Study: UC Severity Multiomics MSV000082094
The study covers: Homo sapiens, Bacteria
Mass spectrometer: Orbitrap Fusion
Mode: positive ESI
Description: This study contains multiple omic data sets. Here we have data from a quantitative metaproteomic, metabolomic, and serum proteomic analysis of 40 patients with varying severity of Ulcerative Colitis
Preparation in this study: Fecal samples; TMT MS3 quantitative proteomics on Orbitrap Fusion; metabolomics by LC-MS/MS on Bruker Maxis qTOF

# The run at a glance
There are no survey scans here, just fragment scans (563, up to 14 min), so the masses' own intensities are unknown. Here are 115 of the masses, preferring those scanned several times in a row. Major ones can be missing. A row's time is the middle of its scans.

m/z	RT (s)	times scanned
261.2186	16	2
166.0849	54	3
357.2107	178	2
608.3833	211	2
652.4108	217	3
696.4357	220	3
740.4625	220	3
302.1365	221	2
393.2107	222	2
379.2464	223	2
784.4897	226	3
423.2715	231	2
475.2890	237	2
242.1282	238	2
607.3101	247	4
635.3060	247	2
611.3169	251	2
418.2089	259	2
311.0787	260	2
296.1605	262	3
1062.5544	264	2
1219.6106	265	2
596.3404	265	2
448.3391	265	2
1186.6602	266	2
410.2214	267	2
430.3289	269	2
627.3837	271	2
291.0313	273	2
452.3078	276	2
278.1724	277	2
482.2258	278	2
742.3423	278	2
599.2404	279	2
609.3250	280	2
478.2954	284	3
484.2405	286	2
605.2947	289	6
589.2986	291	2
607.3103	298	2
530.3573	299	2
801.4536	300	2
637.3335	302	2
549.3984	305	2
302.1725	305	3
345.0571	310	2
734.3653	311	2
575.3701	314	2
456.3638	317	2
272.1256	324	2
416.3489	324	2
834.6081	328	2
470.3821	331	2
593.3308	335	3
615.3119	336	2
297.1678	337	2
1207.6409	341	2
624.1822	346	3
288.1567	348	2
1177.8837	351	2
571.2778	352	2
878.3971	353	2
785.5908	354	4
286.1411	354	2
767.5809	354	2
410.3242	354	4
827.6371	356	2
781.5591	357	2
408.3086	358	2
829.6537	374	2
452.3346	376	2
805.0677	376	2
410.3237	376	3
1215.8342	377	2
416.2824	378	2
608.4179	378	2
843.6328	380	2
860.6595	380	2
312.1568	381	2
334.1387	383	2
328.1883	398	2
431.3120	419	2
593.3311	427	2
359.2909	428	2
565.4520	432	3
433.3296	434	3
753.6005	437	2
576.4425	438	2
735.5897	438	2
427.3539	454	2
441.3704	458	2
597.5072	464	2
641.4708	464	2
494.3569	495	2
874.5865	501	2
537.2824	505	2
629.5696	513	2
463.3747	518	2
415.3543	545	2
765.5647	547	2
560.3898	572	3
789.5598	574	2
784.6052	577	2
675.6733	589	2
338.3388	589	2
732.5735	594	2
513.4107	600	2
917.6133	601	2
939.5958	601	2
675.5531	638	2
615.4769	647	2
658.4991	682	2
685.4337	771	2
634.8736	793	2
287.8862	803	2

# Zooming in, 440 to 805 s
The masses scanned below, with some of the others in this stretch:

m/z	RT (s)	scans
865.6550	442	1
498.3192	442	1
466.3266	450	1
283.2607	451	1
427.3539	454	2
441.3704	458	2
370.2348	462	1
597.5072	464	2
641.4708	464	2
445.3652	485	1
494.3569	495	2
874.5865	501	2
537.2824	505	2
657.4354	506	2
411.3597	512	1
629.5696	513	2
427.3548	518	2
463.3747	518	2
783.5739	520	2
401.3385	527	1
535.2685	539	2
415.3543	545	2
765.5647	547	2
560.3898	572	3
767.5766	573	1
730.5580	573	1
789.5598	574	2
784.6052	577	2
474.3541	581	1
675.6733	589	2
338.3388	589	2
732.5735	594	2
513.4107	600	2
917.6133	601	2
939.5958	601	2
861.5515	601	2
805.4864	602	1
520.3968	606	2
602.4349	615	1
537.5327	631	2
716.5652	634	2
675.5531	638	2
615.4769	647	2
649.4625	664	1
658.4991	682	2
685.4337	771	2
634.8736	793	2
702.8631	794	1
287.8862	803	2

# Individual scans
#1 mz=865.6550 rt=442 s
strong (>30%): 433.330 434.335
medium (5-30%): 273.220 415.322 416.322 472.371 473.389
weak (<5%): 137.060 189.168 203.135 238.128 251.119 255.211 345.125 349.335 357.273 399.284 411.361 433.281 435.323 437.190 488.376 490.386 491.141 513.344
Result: Peaks explained: 433.330 C27H45O4+, 273.220 C19H29O+. The ion is C54H89O8+. (p = 0.92)

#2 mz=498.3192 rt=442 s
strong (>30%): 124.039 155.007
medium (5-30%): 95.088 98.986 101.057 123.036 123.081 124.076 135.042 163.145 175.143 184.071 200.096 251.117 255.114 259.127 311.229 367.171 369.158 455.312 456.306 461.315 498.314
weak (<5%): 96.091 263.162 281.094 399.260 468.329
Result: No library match. No confident formula. Mass differences fit C2H2O to 456.306, HNCO to 455.312.

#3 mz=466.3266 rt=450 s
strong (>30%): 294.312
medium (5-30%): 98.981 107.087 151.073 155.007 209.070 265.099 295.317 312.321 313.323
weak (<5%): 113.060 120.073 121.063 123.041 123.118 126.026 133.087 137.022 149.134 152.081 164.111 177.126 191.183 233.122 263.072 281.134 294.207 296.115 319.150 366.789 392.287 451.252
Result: C23H49NO6P+; most likely C23H48NO6P as [M+H]+. No structure assigned. (p = 0.92). Class: Glycerophospholipids.
Ranked candidates for C23H48NO6P [M+H]+: 9% CCCCCCCCC=CCCCCCCCCNCCOP(=O)(O)OCC(O)CO (in silico); 91% something else

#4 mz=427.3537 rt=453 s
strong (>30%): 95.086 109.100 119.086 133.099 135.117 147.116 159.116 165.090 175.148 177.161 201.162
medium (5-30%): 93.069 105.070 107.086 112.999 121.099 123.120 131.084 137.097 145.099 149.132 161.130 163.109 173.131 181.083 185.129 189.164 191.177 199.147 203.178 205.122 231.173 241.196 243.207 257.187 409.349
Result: The ion is C29H47O2+. (p = 0.98)

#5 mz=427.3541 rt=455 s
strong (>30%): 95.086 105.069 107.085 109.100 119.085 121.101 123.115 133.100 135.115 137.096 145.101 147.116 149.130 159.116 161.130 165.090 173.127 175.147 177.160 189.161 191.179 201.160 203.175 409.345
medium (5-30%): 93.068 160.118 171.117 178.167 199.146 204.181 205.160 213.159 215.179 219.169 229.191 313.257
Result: The ion is C29H47O2+. (p = 1.00) Class: Prenol lipids.

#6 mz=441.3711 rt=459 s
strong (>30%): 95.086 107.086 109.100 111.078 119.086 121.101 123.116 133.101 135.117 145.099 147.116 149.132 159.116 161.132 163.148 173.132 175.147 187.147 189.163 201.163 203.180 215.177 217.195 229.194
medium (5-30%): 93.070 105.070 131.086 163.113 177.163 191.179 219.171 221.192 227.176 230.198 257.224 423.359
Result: The ion is C30H49O2+. (p = 0.98) Class: Prenol lipids. This scan alone may not settle the call.

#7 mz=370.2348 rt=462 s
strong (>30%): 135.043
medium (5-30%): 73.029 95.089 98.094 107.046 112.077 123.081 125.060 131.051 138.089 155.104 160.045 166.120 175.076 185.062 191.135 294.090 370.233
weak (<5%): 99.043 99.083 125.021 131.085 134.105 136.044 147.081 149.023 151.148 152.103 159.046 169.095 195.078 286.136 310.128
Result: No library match. No confident formula. Fragments with one fitting formula: 123.081 C8H11O+, 98.094 C6H12N+, 73.029 C3H5O2+.

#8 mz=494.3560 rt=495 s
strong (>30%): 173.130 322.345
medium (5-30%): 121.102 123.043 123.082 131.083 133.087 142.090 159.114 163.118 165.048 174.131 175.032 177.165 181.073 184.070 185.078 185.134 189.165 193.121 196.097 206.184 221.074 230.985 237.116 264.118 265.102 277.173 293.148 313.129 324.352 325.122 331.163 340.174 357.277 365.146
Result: A weak lead: LPE O-20:1, C25H52NO6P, [M+H]+. This scan alone may not settle the call. (p = 0.59)

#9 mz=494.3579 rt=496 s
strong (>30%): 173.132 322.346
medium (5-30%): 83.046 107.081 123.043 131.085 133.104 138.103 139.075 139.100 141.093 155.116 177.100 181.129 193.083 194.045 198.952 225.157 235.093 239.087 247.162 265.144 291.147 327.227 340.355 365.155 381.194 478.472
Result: A weak lead: LPE O-20:1, C25H52NO6P, [M+H]+. This scan alone may not settle the call. (p = 0.60)

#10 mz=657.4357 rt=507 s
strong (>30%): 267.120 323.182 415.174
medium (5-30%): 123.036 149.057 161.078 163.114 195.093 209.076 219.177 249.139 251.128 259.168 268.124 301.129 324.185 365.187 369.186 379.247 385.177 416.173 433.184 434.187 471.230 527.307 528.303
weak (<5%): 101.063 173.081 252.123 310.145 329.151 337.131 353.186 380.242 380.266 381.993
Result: Tentatively CC(C)(C)c1cc(CCC(=O)OCC(CO)(CO)COC(=O)CCc2cc(C(C)(C)C)c(O)c(C(C)(C)C)c2)cc(C(C)(C)C)c1O (C39H60O8, [M+H]+). (p = 0.60). Class: Benzene and substituted derivatives.
Ranked candidates for C39H60O8 [M+H]+: 60% CC(C)(C)c1cc(CCC(=O)OCC(CO)(CO)COC(=O)CCc2cc(C(C)(C)C)c(O)c(C(C)(C)C)c2)cc(C(C)(C)C)c1O; 7% CC(C)(C)c1cc(CCC(=O)OCC(C)(COC(=O)CCc2cc(C(C)(C)C)c(O)c(C(C)(C)C)c2)C(O)O)cc(C(C)(C)C)c1O; 33% something else

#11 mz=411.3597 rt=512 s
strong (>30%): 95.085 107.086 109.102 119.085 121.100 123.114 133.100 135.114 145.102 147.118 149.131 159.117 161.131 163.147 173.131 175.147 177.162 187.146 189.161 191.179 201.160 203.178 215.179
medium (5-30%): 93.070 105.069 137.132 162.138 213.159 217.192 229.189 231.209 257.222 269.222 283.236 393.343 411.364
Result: Assigned ions: 175.147 C13H19+, 133.100 C10H13+. C29H47O+; most likely C29H46O as [M+H]+. No structure assigned. (p = 0.82).
Ranked candidates for C29H46O [M+H]+: 29% CC1(C)CCC2CCC3(C)C(=CCC4C5(C)CCC(=O)C(C)(C)C5CCC43C)C2C1; 3% CC1CCC2(C)CCC3(C)C(=CCC4C5(C)CCC(=O)C(C)C5CCC43C)C2C1C; 68% something else

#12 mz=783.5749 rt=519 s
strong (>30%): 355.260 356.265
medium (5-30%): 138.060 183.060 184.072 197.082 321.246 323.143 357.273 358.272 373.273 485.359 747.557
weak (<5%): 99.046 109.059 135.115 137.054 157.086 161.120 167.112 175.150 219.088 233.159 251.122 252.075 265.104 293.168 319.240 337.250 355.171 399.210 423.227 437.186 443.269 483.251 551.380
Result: Tentatively CC(CCC(=O)O)C1CCC2C3C(O)CC4CC(OC(=O)CCC(C)C5CCC6C7C(O)CC8CC(O)CCC8(C)C7CC(O)C56C)CCC4(C)C3CCC12C or a related isomer (C48H78O8, [M+H]+). This scan alone may not settle the call. (p = 0.51).
Ranked candidates for C48H78O8 [M+H]+: 31% CC(CCC(=O)O)C1CCC2C3C(O)CC4CC(OC(=O)CCC(C)C5CCC6C7C(O)CC8CC(O)CCC8(C)C7CC(O)C56C)CCC4(C)C3CCC12C; 8% CC(CCC(=O)OC1CCC2(C)C(C1)CC(O)C1C2CC(O)C2(C)C(C(C)CCC(=O)O)CCC12)C1CCC2C3CCC4CC(O)CCC4(C)C3CC(O)C12C; 5% CC(CCC(=O)OC1CCC2(C)C(C1)CC(O)C1C2CC(O)C2(C)C(C(C)CCC(=O)O)CCC12)C1CCC2C3C(O)CC4CC(O)CCC4(C)C3CCC12C; 56% something else

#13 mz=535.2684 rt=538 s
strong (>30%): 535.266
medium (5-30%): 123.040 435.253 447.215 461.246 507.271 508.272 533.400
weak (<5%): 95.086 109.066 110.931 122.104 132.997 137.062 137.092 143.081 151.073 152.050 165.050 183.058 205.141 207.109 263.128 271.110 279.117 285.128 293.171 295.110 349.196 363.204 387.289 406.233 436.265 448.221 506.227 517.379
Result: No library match. No confident formula. Mass differences fit CO to 507.271. Fragments with one fitting formula: 95.086 C7H11+.

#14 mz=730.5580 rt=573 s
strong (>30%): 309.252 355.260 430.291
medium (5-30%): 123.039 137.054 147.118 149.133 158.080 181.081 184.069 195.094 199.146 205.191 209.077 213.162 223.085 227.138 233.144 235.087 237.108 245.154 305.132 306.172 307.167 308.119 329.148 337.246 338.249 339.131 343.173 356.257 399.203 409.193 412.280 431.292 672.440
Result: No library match. No confident formula. Fragments with one fitting formula: 149.133 C11H17+.

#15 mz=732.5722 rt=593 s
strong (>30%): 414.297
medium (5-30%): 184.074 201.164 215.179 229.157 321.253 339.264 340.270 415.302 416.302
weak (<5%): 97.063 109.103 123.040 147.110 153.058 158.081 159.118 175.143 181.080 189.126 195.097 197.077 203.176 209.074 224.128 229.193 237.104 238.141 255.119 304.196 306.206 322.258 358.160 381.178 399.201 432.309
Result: C44H78NO7+; most likely C44H77NO7 as [M+H]+. No structure assigned. (p = 0.83).
Ranked candidates for C44H77NO7 [M+H]+: 16% CCCCCCC(O)CCCCCCCCCCC(=O)OC1CCC2(C)C(CCC3C2CC(O)C2(C)C(C(C)CCC(=O)NCC(=O)O)CCC32)C1 (in silico); 84% something else

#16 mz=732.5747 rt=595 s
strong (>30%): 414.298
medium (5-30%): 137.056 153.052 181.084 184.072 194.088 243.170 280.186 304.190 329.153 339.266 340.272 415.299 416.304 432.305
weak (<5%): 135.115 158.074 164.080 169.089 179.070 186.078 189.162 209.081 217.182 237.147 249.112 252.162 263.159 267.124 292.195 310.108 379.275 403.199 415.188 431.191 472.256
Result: C44H78NO7+; most likely C44H77NO7 as [M+H]+. No structure assigned. This scan alone may not settle the call. (p = 0.81).
Ranked candidates for C44H77NO7 [M+H]+: 13% CCCCCCC(O)CCCCCCCCCCC(=O)OC1CCC2(C)C(CCC3C2CC(O)C2(C)C(C(C)CCC(=O)NCC(=O)O)CCC32)C1 (in silico); 87% something else

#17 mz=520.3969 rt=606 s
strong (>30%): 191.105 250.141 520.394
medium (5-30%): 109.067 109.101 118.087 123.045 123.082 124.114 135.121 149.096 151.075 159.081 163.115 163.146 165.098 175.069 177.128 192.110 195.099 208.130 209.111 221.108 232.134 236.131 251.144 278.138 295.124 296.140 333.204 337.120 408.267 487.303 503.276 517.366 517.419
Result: Ion formula probably C31H54NO5+. This scan alone may not settle the call. (p = 0.75)

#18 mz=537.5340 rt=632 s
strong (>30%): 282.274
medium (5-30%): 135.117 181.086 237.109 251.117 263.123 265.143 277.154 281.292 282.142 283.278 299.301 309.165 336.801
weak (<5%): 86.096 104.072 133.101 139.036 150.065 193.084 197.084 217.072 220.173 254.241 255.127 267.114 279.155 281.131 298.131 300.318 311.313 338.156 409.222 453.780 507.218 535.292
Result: C34H69N2O2+; most likely C34H68N2O2 as [M+H]+. No structure assigned. This scan alone may not settle the call. (p = 0.71).
Ranked candidates for C34H68N2O2 [M+H]+: 25% N-[2-(hexadecanoylamino)ethyl]hexadecanamide, CCCCCCCCCCCCCCCC(=O)NCCNC(=O)CCCCCCCCCCCCCCC; 75% something else

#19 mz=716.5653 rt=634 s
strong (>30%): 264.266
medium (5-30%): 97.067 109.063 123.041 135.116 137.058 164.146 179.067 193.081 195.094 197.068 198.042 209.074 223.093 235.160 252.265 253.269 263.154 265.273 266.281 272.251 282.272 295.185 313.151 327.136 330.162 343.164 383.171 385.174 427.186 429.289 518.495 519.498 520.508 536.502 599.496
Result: C40H78NO9+; most likely C40H77NO9 as [M+H]+. No structure assigned. (p = 0.76) Class: Sphingolipids.

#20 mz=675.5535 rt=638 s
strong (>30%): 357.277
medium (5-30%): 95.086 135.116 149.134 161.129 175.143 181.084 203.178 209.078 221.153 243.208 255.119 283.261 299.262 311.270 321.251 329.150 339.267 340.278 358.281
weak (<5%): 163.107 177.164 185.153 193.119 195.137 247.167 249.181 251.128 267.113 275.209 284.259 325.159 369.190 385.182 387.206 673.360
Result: Ion formula probably C42H75O6+. (p = 0.54)

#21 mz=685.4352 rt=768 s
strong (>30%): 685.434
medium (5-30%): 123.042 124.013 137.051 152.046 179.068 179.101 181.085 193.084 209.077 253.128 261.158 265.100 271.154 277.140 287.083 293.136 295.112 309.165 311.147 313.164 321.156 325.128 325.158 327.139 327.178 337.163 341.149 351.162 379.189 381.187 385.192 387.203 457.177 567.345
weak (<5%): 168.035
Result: Ion formula probably C42H63NaO4P+. This ion alone may not settle the call.

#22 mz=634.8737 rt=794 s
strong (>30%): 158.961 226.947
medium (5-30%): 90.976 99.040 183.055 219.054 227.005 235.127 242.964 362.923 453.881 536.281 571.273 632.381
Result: Likely salt cluster ion. (p = 0.80)

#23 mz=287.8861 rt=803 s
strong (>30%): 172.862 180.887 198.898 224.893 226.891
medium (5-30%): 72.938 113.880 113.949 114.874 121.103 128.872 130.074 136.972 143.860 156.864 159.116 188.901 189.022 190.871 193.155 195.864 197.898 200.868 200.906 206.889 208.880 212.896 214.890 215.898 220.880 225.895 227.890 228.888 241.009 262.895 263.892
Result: Likely inorganic or metal-containing ion. This scan alone may not settle the call. (p = 0.69)

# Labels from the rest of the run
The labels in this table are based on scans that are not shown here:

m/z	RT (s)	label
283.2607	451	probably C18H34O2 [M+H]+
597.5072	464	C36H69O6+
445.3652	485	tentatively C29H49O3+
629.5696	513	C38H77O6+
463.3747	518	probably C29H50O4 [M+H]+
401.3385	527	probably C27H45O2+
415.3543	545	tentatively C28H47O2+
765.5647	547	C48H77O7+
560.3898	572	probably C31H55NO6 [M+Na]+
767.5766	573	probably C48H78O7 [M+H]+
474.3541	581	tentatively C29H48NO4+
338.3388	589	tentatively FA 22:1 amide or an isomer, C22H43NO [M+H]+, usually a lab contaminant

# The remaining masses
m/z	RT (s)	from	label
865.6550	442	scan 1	C54H89O8+
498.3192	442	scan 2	unassigned
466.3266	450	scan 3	probably C23H48NO6P [M+H]+
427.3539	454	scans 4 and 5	C29H47O2+
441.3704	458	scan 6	probably C30H49O2+
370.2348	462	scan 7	unassigned
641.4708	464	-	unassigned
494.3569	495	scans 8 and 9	tentatively LPE O-20:1, C25H52NO6P [M+H]+
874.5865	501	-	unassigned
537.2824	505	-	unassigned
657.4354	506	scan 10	tentatively CC(C)(C)c1cc(CCC(=O)OCC(CO)(CO)COC(=O)CCc2cc(C(C)(C)C)c(O)c(C(C)(C)C)c2)cc(C(C)(C)C)c1O, C39H60O8 [M+H]+, usually a lab contaminant
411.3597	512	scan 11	probably C29H46O [M+H]+
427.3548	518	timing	probably [M+H-2H2O]+ of the molecule that gives 463.3747 (C29H50O4)
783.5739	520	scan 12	tentatively CC(CCC(=O)O)C1CCC2C3C(O)CC4CC(OC(=O)CCC(C)C5CCC6C7C(O)CC8CC(O)CCC8(C)C7CC(O)C56C)CCC4(C)C3CCC12C or an isomer, C48H78O8 [M+H]+
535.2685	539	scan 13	unassigned
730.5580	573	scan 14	unassigned
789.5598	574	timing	probably [M+Na]+ of the molecule that gives 767.5766 (C48H78O7)
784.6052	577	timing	probably [M+NH4]+ of the molecule that gives 767.5766 (C48H78O7)
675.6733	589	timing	probably [2M+H]+ of the molecule that gives 338.3388 (tentatively FA 22:1 amide or an isomer), usually a lab contaminant
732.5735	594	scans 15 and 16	probably C44H77NO7 [M+H]+
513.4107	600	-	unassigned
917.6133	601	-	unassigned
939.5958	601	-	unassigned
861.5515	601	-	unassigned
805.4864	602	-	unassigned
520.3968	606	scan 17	tentatively C31H54NO5+
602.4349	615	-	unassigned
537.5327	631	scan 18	probably C34H68N2O2 [M+H]+
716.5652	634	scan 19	probably C40H77NO9 [M+H]+
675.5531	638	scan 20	tentatively C42H75O6+
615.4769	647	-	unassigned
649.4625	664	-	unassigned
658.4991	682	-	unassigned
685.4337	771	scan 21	tentatively C42H63NaO4P+
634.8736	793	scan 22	probably a salt cluster ion
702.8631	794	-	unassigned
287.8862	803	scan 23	probably an inorganic or metal-containing ion

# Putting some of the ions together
- At 518 s, 2 masses probably come from one molecule, C29H50O4: 463.3747 [M+H]+ and 427.3548 [M+H-2H2O]+.
- At 573 s, 3 masses probably come from one molecule, C48H78O7: 767.5766 [M+H]+, 789.5598 [M+Na]+ and 784.6052 [M+NH4]+.
- At 589 s, 2 masses probably come from one molecule, tentatively FA 22:1 amide or an isomer (C22H43NO), usually a lab contaminant: 338.3388 [M+H]+ and 675.6733 [2M+H]+.